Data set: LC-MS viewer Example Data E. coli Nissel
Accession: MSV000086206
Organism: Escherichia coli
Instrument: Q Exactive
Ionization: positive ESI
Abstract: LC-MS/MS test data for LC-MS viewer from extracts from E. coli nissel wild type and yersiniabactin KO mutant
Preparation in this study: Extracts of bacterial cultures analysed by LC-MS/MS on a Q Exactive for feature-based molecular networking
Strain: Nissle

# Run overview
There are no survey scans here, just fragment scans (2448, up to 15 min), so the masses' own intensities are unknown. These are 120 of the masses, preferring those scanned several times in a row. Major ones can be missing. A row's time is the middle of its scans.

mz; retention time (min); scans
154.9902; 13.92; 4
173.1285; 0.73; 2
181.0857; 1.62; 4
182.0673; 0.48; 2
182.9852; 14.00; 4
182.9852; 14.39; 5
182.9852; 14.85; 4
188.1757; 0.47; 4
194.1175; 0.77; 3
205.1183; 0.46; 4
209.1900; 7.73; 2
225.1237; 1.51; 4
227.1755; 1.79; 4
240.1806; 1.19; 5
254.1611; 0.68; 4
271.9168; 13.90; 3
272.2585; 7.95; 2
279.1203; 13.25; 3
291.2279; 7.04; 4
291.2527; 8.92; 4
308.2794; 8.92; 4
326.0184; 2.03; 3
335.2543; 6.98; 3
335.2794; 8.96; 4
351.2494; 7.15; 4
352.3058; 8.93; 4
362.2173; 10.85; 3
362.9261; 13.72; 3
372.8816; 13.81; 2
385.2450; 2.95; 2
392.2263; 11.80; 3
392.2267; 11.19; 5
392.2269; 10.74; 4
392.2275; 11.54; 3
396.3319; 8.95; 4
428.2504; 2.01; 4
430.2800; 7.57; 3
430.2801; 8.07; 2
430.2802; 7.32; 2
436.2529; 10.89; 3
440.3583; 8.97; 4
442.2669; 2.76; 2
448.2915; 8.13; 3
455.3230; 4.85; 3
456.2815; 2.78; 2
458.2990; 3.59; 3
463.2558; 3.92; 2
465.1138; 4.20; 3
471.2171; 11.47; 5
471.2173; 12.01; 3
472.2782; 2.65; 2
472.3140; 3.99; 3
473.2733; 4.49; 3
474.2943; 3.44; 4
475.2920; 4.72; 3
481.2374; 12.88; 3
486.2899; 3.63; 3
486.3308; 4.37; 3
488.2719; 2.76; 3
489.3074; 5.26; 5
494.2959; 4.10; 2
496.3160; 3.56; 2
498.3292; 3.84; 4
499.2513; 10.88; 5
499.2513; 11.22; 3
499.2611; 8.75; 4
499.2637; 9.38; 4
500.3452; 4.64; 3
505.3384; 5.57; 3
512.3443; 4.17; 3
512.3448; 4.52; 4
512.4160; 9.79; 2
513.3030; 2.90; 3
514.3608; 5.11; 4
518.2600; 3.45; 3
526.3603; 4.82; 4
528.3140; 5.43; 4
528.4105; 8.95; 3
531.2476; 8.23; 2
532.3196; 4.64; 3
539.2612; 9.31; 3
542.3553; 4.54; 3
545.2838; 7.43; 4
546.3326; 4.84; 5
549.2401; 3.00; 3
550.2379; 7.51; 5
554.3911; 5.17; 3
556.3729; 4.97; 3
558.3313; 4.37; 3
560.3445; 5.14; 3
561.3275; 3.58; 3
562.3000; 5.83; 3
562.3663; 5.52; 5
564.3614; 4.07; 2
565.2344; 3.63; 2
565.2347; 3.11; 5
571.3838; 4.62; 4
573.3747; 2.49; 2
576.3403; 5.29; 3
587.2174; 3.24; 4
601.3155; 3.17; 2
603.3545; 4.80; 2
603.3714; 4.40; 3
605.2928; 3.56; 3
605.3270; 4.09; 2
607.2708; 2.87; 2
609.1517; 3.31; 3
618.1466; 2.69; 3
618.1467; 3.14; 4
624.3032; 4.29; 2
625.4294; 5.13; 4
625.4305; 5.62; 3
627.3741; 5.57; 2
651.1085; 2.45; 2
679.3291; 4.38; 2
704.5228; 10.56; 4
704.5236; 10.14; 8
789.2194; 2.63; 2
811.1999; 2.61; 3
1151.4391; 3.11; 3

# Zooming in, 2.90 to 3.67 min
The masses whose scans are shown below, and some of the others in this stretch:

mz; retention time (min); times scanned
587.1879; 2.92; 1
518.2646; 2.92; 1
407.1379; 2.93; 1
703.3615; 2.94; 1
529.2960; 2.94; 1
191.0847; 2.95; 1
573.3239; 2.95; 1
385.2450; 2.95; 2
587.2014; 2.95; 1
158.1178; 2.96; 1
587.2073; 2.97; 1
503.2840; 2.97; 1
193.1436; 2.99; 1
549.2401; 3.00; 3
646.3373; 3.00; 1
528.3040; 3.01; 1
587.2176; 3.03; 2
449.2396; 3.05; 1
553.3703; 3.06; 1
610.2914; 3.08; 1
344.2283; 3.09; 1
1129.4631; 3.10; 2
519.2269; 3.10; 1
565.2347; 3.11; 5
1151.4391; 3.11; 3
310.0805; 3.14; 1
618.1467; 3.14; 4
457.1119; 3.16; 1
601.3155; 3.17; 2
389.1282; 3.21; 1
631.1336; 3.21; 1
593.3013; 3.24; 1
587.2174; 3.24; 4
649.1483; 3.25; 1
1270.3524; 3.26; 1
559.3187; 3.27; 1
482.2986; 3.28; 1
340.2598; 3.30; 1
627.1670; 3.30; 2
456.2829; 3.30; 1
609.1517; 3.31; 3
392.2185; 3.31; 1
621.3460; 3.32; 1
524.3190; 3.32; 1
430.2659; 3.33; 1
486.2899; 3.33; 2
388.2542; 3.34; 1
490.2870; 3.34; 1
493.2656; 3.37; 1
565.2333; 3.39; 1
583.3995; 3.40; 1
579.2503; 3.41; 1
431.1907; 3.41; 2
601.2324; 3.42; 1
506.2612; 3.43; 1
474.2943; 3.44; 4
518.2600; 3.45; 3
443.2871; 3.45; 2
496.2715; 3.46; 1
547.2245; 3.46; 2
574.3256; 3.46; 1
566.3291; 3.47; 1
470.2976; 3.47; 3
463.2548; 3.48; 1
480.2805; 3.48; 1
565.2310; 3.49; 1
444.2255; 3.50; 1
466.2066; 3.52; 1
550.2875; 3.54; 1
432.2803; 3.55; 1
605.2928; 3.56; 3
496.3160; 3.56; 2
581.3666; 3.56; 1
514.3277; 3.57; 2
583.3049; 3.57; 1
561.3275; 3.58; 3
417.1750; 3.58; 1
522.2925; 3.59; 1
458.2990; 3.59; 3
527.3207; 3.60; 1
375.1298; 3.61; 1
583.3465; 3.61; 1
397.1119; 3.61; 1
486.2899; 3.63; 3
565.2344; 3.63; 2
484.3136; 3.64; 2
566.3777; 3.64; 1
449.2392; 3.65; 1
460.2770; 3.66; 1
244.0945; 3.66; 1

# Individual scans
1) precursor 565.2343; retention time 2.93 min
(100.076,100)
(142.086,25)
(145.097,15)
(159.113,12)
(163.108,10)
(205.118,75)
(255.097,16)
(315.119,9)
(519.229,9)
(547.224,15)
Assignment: Putatively Aerobactin (C22H36N4O13, [M+H]+): CC(=O)N(O)CCCCC(NC(=O)CC(O)(CC(=O)NC(CCCCN(O)C(C)=O)C(=O)O)C(=O)O)C(=O)O.
Assigned peaks: 547.224 C22H35N4O12+ loss of H2O; 519.229 C21H35N4O11+ loss of CH2O2; 315.119 C13H19N2O7+; 255.097 C11H15N2O5+; 205.118 C8H17N2O4+ (*NC(CCCCN(O)C(C)=O)C(=O)O); 163.108 C6H15N2O3+; 159.113 C7H15N2O2+; 145.097 C6H13N2O2+; 142.086 C7H12NO2+; 100.076 C5H10NO+

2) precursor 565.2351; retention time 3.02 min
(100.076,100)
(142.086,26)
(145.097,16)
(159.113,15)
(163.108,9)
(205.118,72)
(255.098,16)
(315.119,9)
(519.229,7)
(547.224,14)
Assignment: Putatively Aerobactin (C22H36N4O13, [M+H]+): CC(=O)N(O)CCCCC(NC(=O)CC(O)(CC(=O)NC(CCCCN(O)C(C)=O)C(=O)O)C(=O)O)C(=O)O.
Assigned peaks: 547.224 C22H35N4O12+ loss of H2O; 519.229 C21H35N4O11+ loss of CH2O2; 315.119 C13H19N2O7+; 255.098 C11H15N2O5+; 205.118 C8H17N2O4+ (*NC(CCCCN(O)C(C)=O)C(=O)O); 163.108 C6H15N2O3+; 159.113 C7H15N2O2+; 145.097 C6H13N2O2+; 142.086 C7H12NO2+; 100.076 C5H10NO+

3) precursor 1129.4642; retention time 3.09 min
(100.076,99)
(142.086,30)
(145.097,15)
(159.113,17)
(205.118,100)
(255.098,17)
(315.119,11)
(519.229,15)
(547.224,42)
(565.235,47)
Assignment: Comes out with scan 1, and the two masses fit one molecule, C22H36N4O13, as [M+H]+ there and [2M+H]+ here. That would make the ion C44H73N8O26+.
Assigned peaks: 255.098 C11H15N2O5+; 205.118 C8H17N2O4+; 159.113 C7H15N2O2+; 145.097 C6H13N2O2+; 142.086 C7H12NO2+; 100.076 C5H10NO+

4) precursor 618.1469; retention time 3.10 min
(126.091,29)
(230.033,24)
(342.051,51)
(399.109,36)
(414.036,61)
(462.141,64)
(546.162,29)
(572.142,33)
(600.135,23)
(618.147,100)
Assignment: Formula candidates: C20H34N3O15P2+, score 0.18. Precursor loses H2O to 600.135, CH2O2 to 572.142. Low-mass fragments fit 126.091 C7H12NO+.

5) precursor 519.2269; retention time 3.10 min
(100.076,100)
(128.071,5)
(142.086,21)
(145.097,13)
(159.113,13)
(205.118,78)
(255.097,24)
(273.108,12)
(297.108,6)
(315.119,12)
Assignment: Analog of Aerobactin (CC(=O)N(O)CCCCC(NC(=O)CC(O)(CC(=O)NC(CCCCN(O)C(C)=O)C(=O)O)C(=O)O)C(=O)O); mass difference -46.0055, -CH2O2. Likely C21H34N4O11, observed as [M+H]+. The formula is firmer than the structure.
Assigned peaks: 315.119 C13H19N2O7+; 297.108 C13H17N2O6+; 273.108 C11H17N2O6+; 255.097 C11H15N2O5+; 205.118 C8H17N2O4+; 159.113 C7H15N2O2+; 145.097 C6H13N2O2+; 142.086 C7H12NO2+; 128.071 C6H10NO2+; 100.076 C5H10NO+

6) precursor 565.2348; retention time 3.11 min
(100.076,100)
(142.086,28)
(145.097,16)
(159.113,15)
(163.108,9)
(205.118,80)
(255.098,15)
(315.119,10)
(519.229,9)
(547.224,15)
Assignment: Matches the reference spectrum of Aerobactin. Formula C22H36N4O13, ion [M+H]+, structure CC(=O)N(O)CCCCC(NC(=O)CC(O)(CC(=O)NC(CCCCN(O)C(C)=O)C(=O)O)C(=O)O)C(=O)O.
Assigned peaks: 547.224 C22H35N4O12+ loss of H2O; 519.229 C21H35N4O11+ loss of CH2O2; 315.119 C13H19N2O7+; 255.098 C11H15N2O5+; 205.118 C8H17N2O4+ (*NC(CCCCN(O)C(C)=O)C(=O)O); 163.108 C6H15N2O3+; 159.113 C7H15N2O2+; 145.097 C6H13N2O2+; 142.086 C7H12NO2+; 100.076 C5H10NO+

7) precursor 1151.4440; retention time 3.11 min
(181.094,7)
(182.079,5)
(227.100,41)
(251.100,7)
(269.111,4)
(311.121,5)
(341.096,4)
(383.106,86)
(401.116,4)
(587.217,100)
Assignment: Ion formula C44H72N8NaO26+; adduct and structure open. This ion alone may not settle the call. (p = 0.98)

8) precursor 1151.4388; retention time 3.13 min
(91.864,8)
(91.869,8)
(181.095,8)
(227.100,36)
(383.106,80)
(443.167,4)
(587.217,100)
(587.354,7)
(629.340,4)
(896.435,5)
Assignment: Ion formula C44H72N8NaO26+; adduct and structure open. This ion alone may not settle the call. (p = 0.91)

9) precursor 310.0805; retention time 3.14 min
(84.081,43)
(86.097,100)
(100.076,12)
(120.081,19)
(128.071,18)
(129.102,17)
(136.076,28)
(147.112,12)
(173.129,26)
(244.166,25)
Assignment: Low-mass fragments fit 173.129 C8H17N2O2+, 147.112 C6H15N2O2+, 129.102 C6H13N2O+, 128.071 C6H10NO2+, 120.081 C8H10N+, 100.076 C5H10NO+, 86.097 C5H12N+, 84.081 C5H10N+. Often a marker: 120.081 (phenylalanine immonium), 86.097 (leucine or isoleucine immonium), 84.081 (lysine or pipecolate immonium); isomers are possible.

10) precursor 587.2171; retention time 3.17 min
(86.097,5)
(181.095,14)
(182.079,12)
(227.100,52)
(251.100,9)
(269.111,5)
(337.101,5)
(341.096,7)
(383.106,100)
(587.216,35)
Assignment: [M+Na]+ of C22H36N4O13, probably Aerobactin, CC(=O)N(O)CCCCC(NC(=O)CC(O)(CC(=O)NC(CCCCN(O)C(C)=O)C(=O)O)C(=O)O)C(=O)O. (p = 0.74). Likely class: Carboxylic acids and derivatives.
Assigned peaks: 587.216 precursor; 341.096 C12H18N2NaO8+; 269.111 C10H18N2NaO5+; 251.100 C10H16N2NaO4+; 227.100 C8H16N2NaO4+; 182.079 C7H13NNaO3+; 181.095 C7H14N2NaO2+; 86.097 C5H12N+
Ranked candidates for C22H36N4O13 [M+Na]+: 74% Aerobactin, CC(=O)N(O)CCCCC(NC(=O)CC(O)(CC(=O)NC(CCCCN(O)C(C)=O)C(=O)O)C(=O)O)C(=O)O; 3% CC(=O)N(O)CCCCC(NC(=O)CC(O)(CC(=O)O)C(=O)NC(CCCCN(O)C(C)=O)C(=O)O)C(=O)O (in silico); 23% not listed

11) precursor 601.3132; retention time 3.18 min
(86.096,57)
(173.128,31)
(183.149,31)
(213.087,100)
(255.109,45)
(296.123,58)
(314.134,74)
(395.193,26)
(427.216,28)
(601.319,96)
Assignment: Low-mass fragments fit 86.096 C5H12N+. Often a marker: 86.096 (leucine or isoleucine immonium); isomers are possible.

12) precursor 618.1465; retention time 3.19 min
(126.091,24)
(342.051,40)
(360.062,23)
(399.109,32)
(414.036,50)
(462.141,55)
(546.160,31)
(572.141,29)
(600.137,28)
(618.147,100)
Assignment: Formula candidates: C20H34N3O15P2+, score 0.50. Top candidate: [M+H]+ of C20H33N3O15P2. Under C20H34N3O15P2+: fragments: 600.137 C20H32N3O14P2+, 572.141 C19H32N3O13P2+, 462.141 C14H30N3O10P2+, 414.036 C12H18NO11P2+, 126.091 C7H12NO+. Precursor loses H2O to 600.137, CH2O2 to 572.141.

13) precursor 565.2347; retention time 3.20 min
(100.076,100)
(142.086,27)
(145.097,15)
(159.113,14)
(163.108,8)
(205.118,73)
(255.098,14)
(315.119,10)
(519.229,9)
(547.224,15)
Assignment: [M+H]+ of Aerobactin (C22H36N4O13); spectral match. CC(=O)N(O)CCCCC(NC(=O)CC(O)(CC(=O)NC(CCCCN(O)C(C)=O)C(=O)O)C(=O)O)C(=O)O Regioisomers cannot be ruled out by MS2.
Assigned peaks: 547.224 C22H35N4O12+ loss of H2O; 519.229 C21H35N4O11+ loss of CH2O2; 315.119 C13H19N2O7+; 255.098 C11H15N2O5+; 205.118 C8H17N2O4+ (*NC(CCCCN(O)C(C)=O)C(=O)O); 163.108 C6H15N2O3+; 159.113 C7H15N2O2+; 145.097 C6H13N2O2+; 142.086 C7H12NO2+; 100.076 C5H10NO+

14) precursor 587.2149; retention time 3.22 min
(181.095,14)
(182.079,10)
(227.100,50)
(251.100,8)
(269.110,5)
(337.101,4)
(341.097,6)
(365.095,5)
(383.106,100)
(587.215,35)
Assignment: [M+Na]+ of C22H36N4O13, probably Aerobactin, CC(=O)N(O)CCCCC(NC(=O)CC(O)(CC(=O)NC(CCCCN(O)C(C)=O)C(=O)O)C(=O)O)C(=O)O. (p = 0.74). Likely class: Carboxylic acids and derivatives.
Assigned peaks: 587.215 precursor; 337.101 C13H18N2NaO7+; 251.100 C10H16N2NaO4+; 227.100 C8H16N2NaO4+; 182.079 C7H13NNaO3+; 181.095 C7H14N2NaO2+
Ranked candidates for C22H36N4O13 [M+Na]+: 74% Aerobactin, CC(=O)N(O)CCCCC(NC(=O)CC(O)(CC(=O)NC(CCCCN(O)C(C)=O)C(=O)O)C(=O)O)C(=O)O; 3% CC(=O)N(O)CCCCC(NC(=O)CC(O)(CC(=O)O)C(=O)NC(CCCCN(O)C(C)=O)C(=O)O)C(=O)O (in silico); 23% not listed

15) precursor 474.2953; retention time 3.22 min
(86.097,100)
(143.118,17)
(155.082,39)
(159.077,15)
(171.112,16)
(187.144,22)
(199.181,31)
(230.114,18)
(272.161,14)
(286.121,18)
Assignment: Formula candidates: C26H40N3O5+, score 0.34. Low-mass fragments fit 159.077 C6H11N2O3+, 155.082 C7H11N2O2+, 143.118 C7H15N2O+, 86.097 C5H12N+. Often a marker: 86.097 (leucine or isoleucine immonium); isomers are possible.

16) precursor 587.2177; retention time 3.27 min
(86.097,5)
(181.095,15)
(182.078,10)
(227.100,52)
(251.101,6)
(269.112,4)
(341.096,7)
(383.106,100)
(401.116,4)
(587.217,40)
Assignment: [M+Na]+ of C22H36N4O13, probably Aerobactin, CC(=O)N(O)CCCCC(NC(=O)CC(O)(CC(=O)NC(CCCCN(O)C(C)=O)C(=O)O)C(=O)O)C(=O)O. (p = 0.74).
Assigned peaks: 587.217 precursor; 269.112 C10H18N2NaO5+; 251.101 C10H16N2NaO4+; 227.100 C8H16N2NaO4+; 182.078 C7H13NNaO3+; 181.095 C7H14N2NaO2+; 86.097 C5H12N+
Ranked candidates for C22H36N4O13 [M+Na]+: 74% Aerobactin, CC(=O)N(O)CCCCC(NC(=O)CC(O)(CC(=O)NC(CCCCN(O)C(C)=O)C(=O)O)C(=O)O)C(=O)O; 3% CC(=O)N(O)CCCCC(NC(=O)CC(O)(CC(=O)O)C(=O)NC(CCCCN(O)C(C)=O)C(=O)O)C(=O)O (in silico); 23% not listed

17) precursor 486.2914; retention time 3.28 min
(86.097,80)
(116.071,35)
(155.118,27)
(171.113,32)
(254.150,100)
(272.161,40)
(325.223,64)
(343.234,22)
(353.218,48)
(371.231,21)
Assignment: Likely formula C22H39N5O7 ([M+H]+, ion C22H40N5O7+). A better scan would help confirm this. (p = 0.78).
Assigned peaks: 353.218 C17H29N4O4+; 343.234 C16H31N4O4+; 272.161 C12H22N3O4+; 254.150 C12H20N3O3+; 171.113 C8H15N2O2+; 155.118 C8H15N2O+; 116.071 C5H10NO2+; 86.097 C5H12N+

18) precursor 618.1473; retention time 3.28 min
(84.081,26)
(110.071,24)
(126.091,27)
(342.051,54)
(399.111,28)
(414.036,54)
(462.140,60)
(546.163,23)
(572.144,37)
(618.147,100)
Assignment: Precursor loses CH2O2 to 572.144. Low-mass fragments fit 126.091 C7H12NO+, 110.071 C5H8N3+, 84.081 C5H10N+. Often a marker: 110.071 (histidine immonium), 84.081 (lysine or pipecolate immonium); isomers are possible.

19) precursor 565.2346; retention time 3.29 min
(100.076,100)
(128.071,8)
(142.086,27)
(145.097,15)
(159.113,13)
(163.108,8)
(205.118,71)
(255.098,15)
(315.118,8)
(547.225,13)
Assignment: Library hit: Aerobactin; C22H36N4O13; [M+H]+; C(=O)(CC(O)(CC(=O)NC(CCCCN(O)C(C)=O)C(=O)O)C(=O)O)NC(CCCCN(O)C(C)=O)C(=O)O.
Assigned peaks: 547.225 C22H35N4O12+ loss of H2O; 315.118 C13H19N2O7+; 255.098 C11H15N2O5+; 205.118 C8H17N2O4+ (*NC(CCCCN(O)C(C)=O)C(=O)O); 163.108 C6H15N2O3+; 159.113 C7H15N2O2+; 145.097 C6H13N2O2+; 142.086 C7H12NO2+; 128.071 C6H10NO2+; 100.076 C5H10NO+

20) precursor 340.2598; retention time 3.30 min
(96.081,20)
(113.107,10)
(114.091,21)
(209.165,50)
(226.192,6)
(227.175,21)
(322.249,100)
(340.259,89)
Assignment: [M+H]+ of C18H33N3O3, probably O=C1CCCCCNC(=O)CCCCCNC(=O)CCCCCN1. (p = 0.75). Likely class: Lactams.
Assigned peaks: 340.259 precursor; 322.249 C18H32N3O2+ loss of H2O; 227.175 C12H23N2O2+; 226.192 C12H24N3O+; 209.165 C12H21N2O+; 114.091 C6H12NO+; 113.107 C6H13N2+; 96.081 C6H10N+
Ranked candidates for C18H33N3O3 [M+H]+: 75% O=C1CCCCCNC(=O)CCCCCNC(=O)CCCCCN1; 25% not listed

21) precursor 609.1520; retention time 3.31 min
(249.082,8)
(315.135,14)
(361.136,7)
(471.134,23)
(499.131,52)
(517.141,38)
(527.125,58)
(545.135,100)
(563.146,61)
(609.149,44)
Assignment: Formula candidates: C21H29N4O17+, score 0.17. Precursor loses CH2O2 to 563.146, CH2O2 + H2O to 545.135.

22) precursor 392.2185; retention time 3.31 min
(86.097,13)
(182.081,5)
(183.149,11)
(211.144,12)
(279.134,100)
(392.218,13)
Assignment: [M+H]+ of C20H29N3O5; a weak lead is Ile-Pro-Tyr, CCC(C)C(N)C(=O)N1CCCC1C(=O)NC(Cc1ccc(O)cc1)C(=O)O or something close to it. (p = 0.53).
Assigned peaks: 392.218 precursor; 279.134 C14H19N2O4+; 211.144 C11H19N2O2+; 183.149 C10H19N2O+; 182.081 C9H12NO3+; 86.097 C5H12N+
Ranked candidates for C20H29N3O5 [M+H]+: 19% Ile-Pro-Tyr, CCC(C)C(N)C(=O)N1CCCC1C(=O)NC(Cc1ccc(O)cc1)C(=O)O; 18% Leu-Pro-Tyr, CC(C)CC(N)C(=O)N1CCCC1C(=O)NC(Cc1ccc(O)cc1)C(=O)O; 63% not listed

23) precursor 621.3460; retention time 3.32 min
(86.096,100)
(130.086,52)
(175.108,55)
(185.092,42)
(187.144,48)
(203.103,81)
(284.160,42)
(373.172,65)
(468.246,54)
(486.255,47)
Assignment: Best ion formula, uncertain: C26H49N6O11+. (p = 0.53).
Assigned peaks: 486.255 C21H36N5O8+; 468.246 C20H38NO11+; 284.160 C13H22N3O4+; 203.103 C8H15N2O4+; 187.144 C9H19N2O2+; 185.092 C8H13N2O3+; 175.108 C7H15N2O3+; 130.086 C6H12NO2+; 86.096 C5H12N+

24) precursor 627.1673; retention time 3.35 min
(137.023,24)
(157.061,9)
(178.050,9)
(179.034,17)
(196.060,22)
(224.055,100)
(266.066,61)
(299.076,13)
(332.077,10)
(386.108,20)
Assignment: Likely formula C26H30N2O16 ([M+H]+, ion C26H31N2O16+). (p = 0.99). Likely class: Peptidomimetics.
Assigned peaks: 386.108 C16H20NO10+; 332.077 C16H14NO7+; 299.076 C13H15O8+; 266.066 C12H12NO6+; 224.055 C10H10NO5+; 196.060 C9H10NO4+; 179.034 C9H7O4+; 178.050 C9H8NO3+; 157.061 C6H9N2O3+; 137.023 C7H5O3+
Ranked candidates for C26H30N2O16 [M+H]+: 20% O=C(NC(COC(=O)C(CO)NC(=O)c1cccc(O)c1O)C(=O)O)c1cc(C2OC(CO)C(O)C(O)C2O)cc(O)c1O; 12% O=C(NC(COC(=O)C(CO)NC(=O)c1cc(C2OC(CO)C(O)C(O)C2O)cc(O)c1O)C(=O)O)c1cccc(O)c1O; 68% not listed

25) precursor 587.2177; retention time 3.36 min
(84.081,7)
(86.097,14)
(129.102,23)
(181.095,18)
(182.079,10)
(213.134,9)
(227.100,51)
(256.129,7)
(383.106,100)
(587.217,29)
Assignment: [M+Na]+ of C22H36N4O13, probably Aerobactin, CC(=O)N(O)CCCCC(NC(=O)CC(O)(CC(=O)NC(CCCCN(O)C(C)=O)C(=O)O)C(=O)O)C(=O)O. (p = 0.70).
Assigned peaks: 587.217 precursor; 256.129 C11H18N3O4+; 227.100 C8H16N2NaO4+; 213.134 C9H17N4O2+; 182.079 C7H13NNaO3+; 181.095 C7H14N2NaO2+; 129.102 C6H13N2O+; 86.097 C5H12N+; 84.081 C5H10N+
Ranked candidates for C22H36N4O13 [M+Na]+: 70% Aerobactin, CC(=O)N(O)CCCCC(NC(=O)CC(O)(CC(=O)NC(CCCCN(O)C(C)=O)C(=O)O)C(=O)O)C(=O)O; 3% CC(=O)N(O)CCCCC(NC(=O)CC(O)(CC(=O)O)C(=O)NC(CCCCN(O)C(C)=O)C(=O)O)C(=O)O (in silico); 27% not listed

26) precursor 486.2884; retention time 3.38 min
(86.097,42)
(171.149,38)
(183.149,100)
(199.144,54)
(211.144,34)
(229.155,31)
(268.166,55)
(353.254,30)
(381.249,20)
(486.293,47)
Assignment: Low-mass fragments fit 86.097 C5H12N+. Often a marker: 86.097 (leucine or isoleucine immonium); isomers are possible.

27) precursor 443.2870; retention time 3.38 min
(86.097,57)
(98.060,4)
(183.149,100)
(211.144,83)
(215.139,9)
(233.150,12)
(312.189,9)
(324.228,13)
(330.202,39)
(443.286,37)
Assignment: Likely formula C21H38N4O6 ([M+H]+, ion C21H39N4O6+). (p = 0.98). Likely class: Polypeptides.
Assigned peaks: 443.286 precursor; 330.202 C15H28N3O5+; 324.228 C17H30N3O3+; 233.150 C10H21N2O4+; 215.139 C10H19N2O3+; 211.144 C11H19N2O2+; 183.149 C10H19N2O+; 98.060 C5H8NO+; 86.097 C5H12N+
Ranked candidates for C21H38N4O6 [M+H]+: 6% CCC(C)C(N)C(=O)N1CCCC1C(=O)NC(C(=O)NC(C(=O)O)C(C)O)C(C)CC (in silico); 4% CCC(C)C(N)C(=O)N1CCCC1C(=O)NC(CC(C)C)C(=O)NC(C(=O)O)C(C)O (in silico); 90% not listed

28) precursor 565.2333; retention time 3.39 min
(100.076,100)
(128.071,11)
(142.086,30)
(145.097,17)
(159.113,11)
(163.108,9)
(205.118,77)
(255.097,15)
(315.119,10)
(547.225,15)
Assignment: [M+H]+ of Aerobactin (C22H36N4O13); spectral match. CC(=O)N(O)CCCCC(NC(=O)CC(O)(CC(=O)NC(CCCCN(O)C(C)=O)C(=O)O)C(=O)O)C(=O)O.
Assigned peaks: 547.225 C22H35N4O12+ loss of H2O; 315.119 C13H19N2O7+; 255.097 C11H15N2O5+; 205.118 C8H17N2O4+ (*NC(CCCCN(O)C(C)=O)C(=O)O); 163.108 C6H15N2O3+; 159.113 C7H15N2O2+; 145.097 C6H13N2O2+; 142.086 C7H12NO2+; 128.071 C6H10NO2+; 100.076 C5H10NO+

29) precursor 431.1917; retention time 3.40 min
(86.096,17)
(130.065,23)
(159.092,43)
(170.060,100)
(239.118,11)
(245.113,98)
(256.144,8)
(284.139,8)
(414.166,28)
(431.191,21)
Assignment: [M+H]+ of C21H26N4O6; a weak lead is NC(Cc1c[nH]c2ccccc12)C(=O)N1CCCC1C(=O)NC(CCC(=O)O)C(=O)O or something close to it. (p = 0.57).
Assigned peaks: 431.191 precursor; 414.166 C21H24N3O6+ loss of NH3; 284.139 C16H18N3O2+; 256.144 C15H18N3O+; 245.113 C10H17N2O5+; 239.118 C15H15N2O+; 170.060 C11H8NO+; 159.092 C10H11N2+; 130.065 C9H8N+; 86.096 C5H12N+

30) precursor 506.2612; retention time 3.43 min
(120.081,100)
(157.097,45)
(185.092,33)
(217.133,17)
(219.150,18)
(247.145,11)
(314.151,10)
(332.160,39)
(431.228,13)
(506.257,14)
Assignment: Formula candidates: C24H36N5O7+, score 0.10. Precursor loses C2H5NO2 to 431.228. Low-mass fragments fit 157.097 C7H13N2O2+, 120.081 C8H10N+. Often a marker: 120.081 (phenylalanine immonium); isomers are possible.

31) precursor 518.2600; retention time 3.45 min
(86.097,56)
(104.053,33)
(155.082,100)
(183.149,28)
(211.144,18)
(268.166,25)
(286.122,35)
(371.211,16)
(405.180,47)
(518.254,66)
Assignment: Low-mass fragments fit 155.082 C7H11N2O2+, 86.097 C5H12N+. Often a marker: 86.097 (leucine or isoleucine immonium); isomers are possible.

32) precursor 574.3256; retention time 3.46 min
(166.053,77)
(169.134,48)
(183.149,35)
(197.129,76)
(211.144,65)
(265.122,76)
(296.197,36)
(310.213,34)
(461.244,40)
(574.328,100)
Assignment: Likely formula C26H47N5O7S ([M+H]+, ion C26H48N5O7S+). (p = 0.99).
Assigned peaks: 574.328 precursor; 461.244 C20H37N4O6S+; 310.213 C16H28N3O3+; 296.197 C15H26N3O3+; 211.144 C11H19N2O2+; 197.129 C10H17N2O2+; 183.149 C10H19N2O+; 169.134 C9H17N2O+; 166.053 C5H12NO3S+

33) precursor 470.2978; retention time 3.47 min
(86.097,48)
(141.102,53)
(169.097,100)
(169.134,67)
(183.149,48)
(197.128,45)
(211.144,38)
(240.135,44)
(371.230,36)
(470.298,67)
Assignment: Likely formula C22H39N5O6 ([M+H]+, ion C22H40N5O6+). (p = 0.93).
Assigned peaks: 470.298 precursor; 371.230 C17H31N4O5+ loss of C5H9NO; 240.135 C11H18N3O3+; 211.144 C11H19N2O2+; 197.128 C10H17N2O2+; 183.149 C10H19N2O+; 169.134 C9H17N2O+; 169.097 C8H13N2O2+; 141.102 C7H13N2O+; 86.097 C5H12N+

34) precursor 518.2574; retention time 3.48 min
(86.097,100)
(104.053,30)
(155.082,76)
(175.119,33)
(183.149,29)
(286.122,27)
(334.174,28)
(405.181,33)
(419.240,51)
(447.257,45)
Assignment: Low-mass fragments fit 155.082 C7H11N2O2+, 86.097 C5H12N+. Often a marker: 86.097 (leucine or isoleucine immonium); isomers are possible.

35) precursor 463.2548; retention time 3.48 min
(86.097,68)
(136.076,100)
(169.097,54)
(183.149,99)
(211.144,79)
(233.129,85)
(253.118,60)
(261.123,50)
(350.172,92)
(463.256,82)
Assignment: Likely formula C23H34N4O6 ([M+H]+, ion C23H35N4O6+). (p = 0.99).
Assigned peaks: 463.256 precursor; 350.172 C17H24N3O5+; 261.123 C14H17N2O3+; 253.118 C12H17N2O4+; 233.129 C13H17N2O2+; 211.144 C11H19N2O2+; 183.149 C10H19N2O+; 169.097 C8H13N2O2+; 136.076 C8H10NO+; 86.097 C5H12N+

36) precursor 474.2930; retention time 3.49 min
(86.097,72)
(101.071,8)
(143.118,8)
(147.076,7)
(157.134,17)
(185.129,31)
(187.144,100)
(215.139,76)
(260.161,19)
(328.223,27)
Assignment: Likely formula C21H39N5O7 ([M+H]+, ion C21H40N5O7+). (p = 1.00).
Assigned peaks: 328.223 C16H30N3O4+; 260.161 C11H22N3O4+; 215.139 C10H19N2O3+; 187.144 C9H19N2O2+; 185.129 C9H17N2O2+; 157.134 C8H17N2O+; 147.076 C5H11N2O3+; 143.118 C7H15N2O+; 101.071 C4H9N2O+; 86.097 C5H12N+

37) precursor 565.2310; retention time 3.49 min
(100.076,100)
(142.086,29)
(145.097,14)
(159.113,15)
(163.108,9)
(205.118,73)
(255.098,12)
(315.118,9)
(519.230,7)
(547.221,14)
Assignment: Formula candidates: C32H34N2NaO6+, score 0.20. Precursor loses H2O to 547.221. Low-mass fragments fit 163.108 C6H15N2O3+, 159.113 C7H15N2O2+, 145.097 C6H13N2O2+, 142.086 C7H12NO2+, 100.076 C5H10NO+.

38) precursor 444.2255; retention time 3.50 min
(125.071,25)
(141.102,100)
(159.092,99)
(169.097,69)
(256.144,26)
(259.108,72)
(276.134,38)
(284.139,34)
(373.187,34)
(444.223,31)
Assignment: Likely formula C22H29N5O5 ([M+H]+, ion C22H30N5O5+). (p = 0.99).
Assigned peaks: 444.223 precursor; 373.187 C19H25N4O4+ loss of C3H5NO; 284.139 C16H18N3O2+; 276.134 C14H18N3O3+; 259.108 C14H15N2O3+; 256.144 C15H18N3O+; 169.097 C8H13N2O2+; 159.092 C10H11N2+; 141.102 C7H13N2O+; 125.071 C6H9N2O+
Ranked candidates for C22H29N5O5 [M+H]+: 21% CC(N)C(=O)N1CCCC1C(=O)NC(Cc1c[nH]c2ccccc12)C(=O)NC(C)C(=O)O (in silico); 79% not listed

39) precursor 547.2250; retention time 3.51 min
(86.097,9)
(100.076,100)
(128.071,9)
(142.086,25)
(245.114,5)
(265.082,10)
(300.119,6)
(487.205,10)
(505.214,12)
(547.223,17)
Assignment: Appears at about the same time as scan 28, and together they fit one molecule, C22H36N4O13, as [M+H]+ there and [M+H-H2O]+ here. So this ion is probably C22H35N4O12+.
Assigned peaks: 547.223 precursor; 505.214 C20H33N4O11+ loss of C2H2O; 487.205 C20H31N4O10+ loss of C2H4O2; 300.119 C12H18N3O6+; 265.082 C12H13N2O5+; 245.114 C10H17N2O5+; 142.086 C7H12NO2+; 128.071 C6H10NO2+; 100.076 C5H10NO+; 86.097 C5H12N+

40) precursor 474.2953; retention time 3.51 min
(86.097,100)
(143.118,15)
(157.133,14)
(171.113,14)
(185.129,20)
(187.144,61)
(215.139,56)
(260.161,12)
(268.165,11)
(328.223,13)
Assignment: Likely formula C21H39N5O7 ([M+H]+, ion C21H40N5O7+). (p = 0.97).
Assigned peaks: 328.223 C16H30N3O4+; 268.165 C13H22N3O3+; 260.161 C11H22N3O4+; 215.139 C10H19N2O3+; 187.144 C9H19N2O2+; 185.129 C9H17N2O2+; 171.113 C8H15N2O2+; 157.133 C8H17N2O+; 143.118 C7H15N2O+; 86.097 C5H12N+

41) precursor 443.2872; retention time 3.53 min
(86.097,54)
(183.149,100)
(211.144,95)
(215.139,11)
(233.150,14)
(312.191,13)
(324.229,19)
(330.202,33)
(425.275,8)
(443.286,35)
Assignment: Likely formula C21H38N4O6 ([M+H]+, ion C21H39N4O6+). (p = 0.99).
Assigned peaks: 443.286 precursor; 425.275 C21H37N4O5+ loss of H2O; 330.202 C15H28N3O5+; 324.229 C17H30N3O3+; 312.191 C15H26N3O4+; 233.150 C10H21N2O4+; 215.139 C10H19N2O3+; 211.144 C11H19N2O2+; 183.149 C10H19N2O+; 86.097 C5H12N+
Ranked candidates for C21H38N4O6 [M+H]+: 4% CC(C)CC(N)C(=O)N1CCCC1C(=O)NC(CC(C)C)C(=O)NC(C(=O)O)C(C)O (in silico); 3% CCC(C)C(N)C(=O)N1CCCC1C(=O)NC(C(=O)NC(C(=O)O)C(C)O)C(C)CC (in silico); 3% CCC(C)C(N)C(=O)N1CCCC1C(=O)NC(CC(C)C)C(=O)NC(C(=O)O)C(C)O (in silico); 90% not listed

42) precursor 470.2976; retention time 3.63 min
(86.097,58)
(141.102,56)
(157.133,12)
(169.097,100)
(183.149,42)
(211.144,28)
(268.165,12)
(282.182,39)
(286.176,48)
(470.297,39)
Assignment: Likely formula C22H39N5O6 ([M+H]+, ion C22H40N5O6+). (p = 0.82). Likely class: Polypeptides.
Assigned peaks: 470.297 precursor; 286.176 C13H24N3O4+; 282.182 C14H24N3O3+; 268.165 C13H22N3O3+; 211.144 C11H19N2O2+; 183.149 C10H19N2O+; 169.097 C8H13N2O2+; 157.133 C8H17N2O+; 141.102 C7H13N2O+; 86.097 C5H12N+

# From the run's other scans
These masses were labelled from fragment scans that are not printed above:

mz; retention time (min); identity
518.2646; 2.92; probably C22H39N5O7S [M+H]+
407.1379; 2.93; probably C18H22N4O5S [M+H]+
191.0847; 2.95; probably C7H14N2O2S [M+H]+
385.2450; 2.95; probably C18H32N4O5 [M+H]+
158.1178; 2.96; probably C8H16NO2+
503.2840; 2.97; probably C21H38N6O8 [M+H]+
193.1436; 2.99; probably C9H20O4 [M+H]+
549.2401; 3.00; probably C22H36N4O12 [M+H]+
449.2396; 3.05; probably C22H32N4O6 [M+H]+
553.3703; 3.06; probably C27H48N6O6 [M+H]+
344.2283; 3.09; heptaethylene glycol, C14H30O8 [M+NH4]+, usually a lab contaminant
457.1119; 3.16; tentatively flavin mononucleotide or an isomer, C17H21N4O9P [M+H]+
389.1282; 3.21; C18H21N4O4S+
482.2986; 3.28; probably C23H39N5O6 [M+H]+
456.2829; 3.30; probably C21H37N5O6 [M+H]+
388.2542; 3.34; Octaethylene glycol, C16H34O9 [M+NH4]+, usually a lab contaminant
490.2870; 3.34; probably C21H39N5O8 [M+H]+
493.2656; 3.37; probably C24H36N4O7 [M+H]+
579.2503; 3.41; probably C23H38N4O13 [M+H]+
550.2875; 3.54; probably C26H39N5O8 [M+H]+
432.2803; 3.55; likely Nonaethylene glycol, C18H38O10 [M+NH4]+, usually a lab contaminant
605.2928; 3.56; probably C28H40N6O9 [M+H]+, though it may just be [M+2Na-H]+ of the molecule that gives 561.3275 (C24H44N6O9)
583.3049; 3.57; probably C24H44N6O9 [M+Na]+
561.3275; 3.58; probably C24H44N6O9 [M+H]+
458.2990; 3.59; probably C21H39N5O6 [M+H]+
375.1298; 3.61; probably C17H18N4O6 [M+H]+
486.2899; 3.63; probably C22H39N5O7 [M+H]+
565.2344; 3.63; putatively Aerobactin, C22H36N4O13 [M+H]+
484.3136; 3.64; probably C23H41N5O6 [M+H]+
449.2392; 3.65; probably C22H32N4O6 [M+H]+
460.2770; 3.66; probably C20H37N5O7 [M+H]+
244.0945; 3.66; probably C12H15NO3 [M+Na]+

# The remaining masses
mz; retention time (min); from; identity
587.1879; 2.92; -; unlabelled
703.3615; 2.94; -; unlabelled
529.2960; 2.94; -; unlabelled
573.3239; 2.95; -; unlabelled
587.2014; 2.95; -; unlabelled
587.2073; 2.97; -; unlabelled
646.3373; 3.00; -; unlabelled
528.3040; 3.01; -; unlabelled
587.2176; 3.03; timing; probably [M+Na]+ of the molecule that gives 565.2347 (putatively Aerobactin)
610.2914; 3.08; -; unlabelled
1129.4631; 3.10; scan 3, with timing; probably [2M+H]+ of the molecule that gives 565.2347 (putatively Aerobactin)
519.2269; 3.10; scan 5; probably C21H34N4O11 [M+H]+
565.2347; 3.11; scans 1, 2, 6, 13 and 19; putatively Aerobactin, C22H36N4O13 [M+H]+
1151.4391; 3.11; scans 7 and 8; probably C44H72N8NaO26+
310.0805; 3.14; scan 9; unlabelled
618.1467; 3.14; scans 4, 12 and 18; unlabelled
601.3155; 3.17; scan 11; unlabelled
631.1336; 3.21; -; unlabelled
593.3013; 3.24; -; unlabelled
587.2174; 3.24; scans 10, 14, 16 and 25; likely Aerobactin, C22H36N4O13 [M+Na]+
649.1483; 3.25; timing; probably [M+Na]+ of the molecule that gives 627.1670 (C26H30N2O16)
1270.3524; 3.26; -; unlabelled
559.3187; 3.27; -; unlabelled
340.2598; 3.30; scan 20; likely O=C1CCCCCNC(=O)CCCCCNC(=O)CCCCCN1, C18H33N3O3 [M+H]+, usually a lab contaminant
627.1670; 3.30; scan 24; probably C26H30N2O16 [M+H]+
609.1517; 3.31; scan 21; unlabelled
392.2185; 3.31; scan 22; tentatively Ile-Pro-Tyr or an isomer, C20H29N3O5 [M+H]+
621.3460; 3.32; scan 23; tentatively C26H49N6O11+
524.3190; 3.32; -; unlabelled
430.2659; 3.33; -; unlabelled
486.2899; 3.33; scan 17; probably C22H39N5O7 [M+H]+
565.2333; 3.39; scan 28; putatively Aerobactin, C22H36N4O13 [M+H]+
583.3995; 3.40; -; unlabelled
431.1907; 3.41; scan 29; tentatively NC(Cc1c[nH]c2ccccc12)C(=O)N1CCCC1C(=O)NC(CCC(=O)O)C(=O)O or an isomer, C21H26N4O6 [M+H]+
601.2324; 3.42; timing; probably [M+Na]+ of the molecule that gives 579.2503 (C23H38N4O13)
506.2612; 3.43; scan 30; unlabelled
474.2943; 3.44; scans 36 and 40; probably C21H39N5O7 [M+H]+
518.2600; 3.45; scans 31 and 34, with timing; probably [M+2Na-H]+ of the molecule that gives 474.2943 (C21H39N5O7)
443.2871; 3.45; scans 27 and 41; probably C21H38N4O6 [M+H]+
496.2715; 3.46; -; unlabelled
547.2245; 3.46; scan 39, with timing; probably [M+H-H2O]+ of the molecule that gives 565.2333 (putatively Aerobactin)
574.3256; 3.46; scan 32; probably C26H47N5O7S [M+H]+
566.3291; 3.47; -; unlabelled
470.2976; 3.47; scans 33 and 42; probably C22H39N5O6 [M+H]+
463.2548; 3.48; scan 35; probably C23H34N4O6 [M+H]+
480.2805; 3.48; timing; probably [M+NH4]+ of the molecule that gives 463.2548 (C23H34N4O6)
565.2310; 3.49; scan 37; unlabelled
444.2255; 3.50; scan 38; probably C22H29N5O5 [M+H]+
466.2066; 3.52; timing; probably [M+Na]+ of the molecule that gives 444.2255 (C22H29N5O5)
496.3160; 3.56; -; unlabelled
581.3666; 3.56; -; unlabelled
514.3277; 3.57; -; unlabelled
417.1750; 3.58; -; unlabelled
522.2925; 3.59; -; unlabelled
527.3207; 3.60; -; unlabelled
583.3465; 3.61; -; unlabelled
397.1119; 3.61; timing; probably [M+Na]+ of the molecule that gives 375.1298 (C17H18N4O6)
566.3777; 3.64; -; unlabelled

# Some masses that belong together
- At 3.11 min, 3 masses probably come from one molecule, putatively Aerobactin (C22H36N4O13): 565.2347 [M+H]+, 587.2176 [M+Na]+ and 1129.4631 [2M+H]+.
- At 3.30 min, 2 masses probably come from one molecule, C26H30N2O16: 627.1670 [M+H]+ and 649.1483 [M+Na]+.
- At 3.39 min, 2 masses probably come from one molecule, putatively Aerobactin (C22H36N4O13): 565.2333 [M+H]+ and 547.2245 [M+H-H2O]+.
- At 3.41 min, 2 masses probably come from one molecule, C23H38N4O13: 579.2503 [M+H]+ and 601.2324 [M+Na]+.
- At 3.44 min, 2 masses probably come from one molecule, C21H39N5O7: 474.2943 [M+H]+ and 518.2600 [M+2Na-H]+.
- At 3.48 min, 2 masses probably come from one molecule, C23H34N4O6: 463.2548 [M+H]+ and 480.2805 [M+NH4]+.
- At 3.50 min, 2 masses probably come from one molecule, C22H29N5O5: 444.2255 [M+H]+ and 466.2066 [M+Na]+.
- At 3.61 min, 2 masses probably come from one molecule, C17H18N4O6: 375.1298 [M+H]+ and 397.1119 [M+Na]+.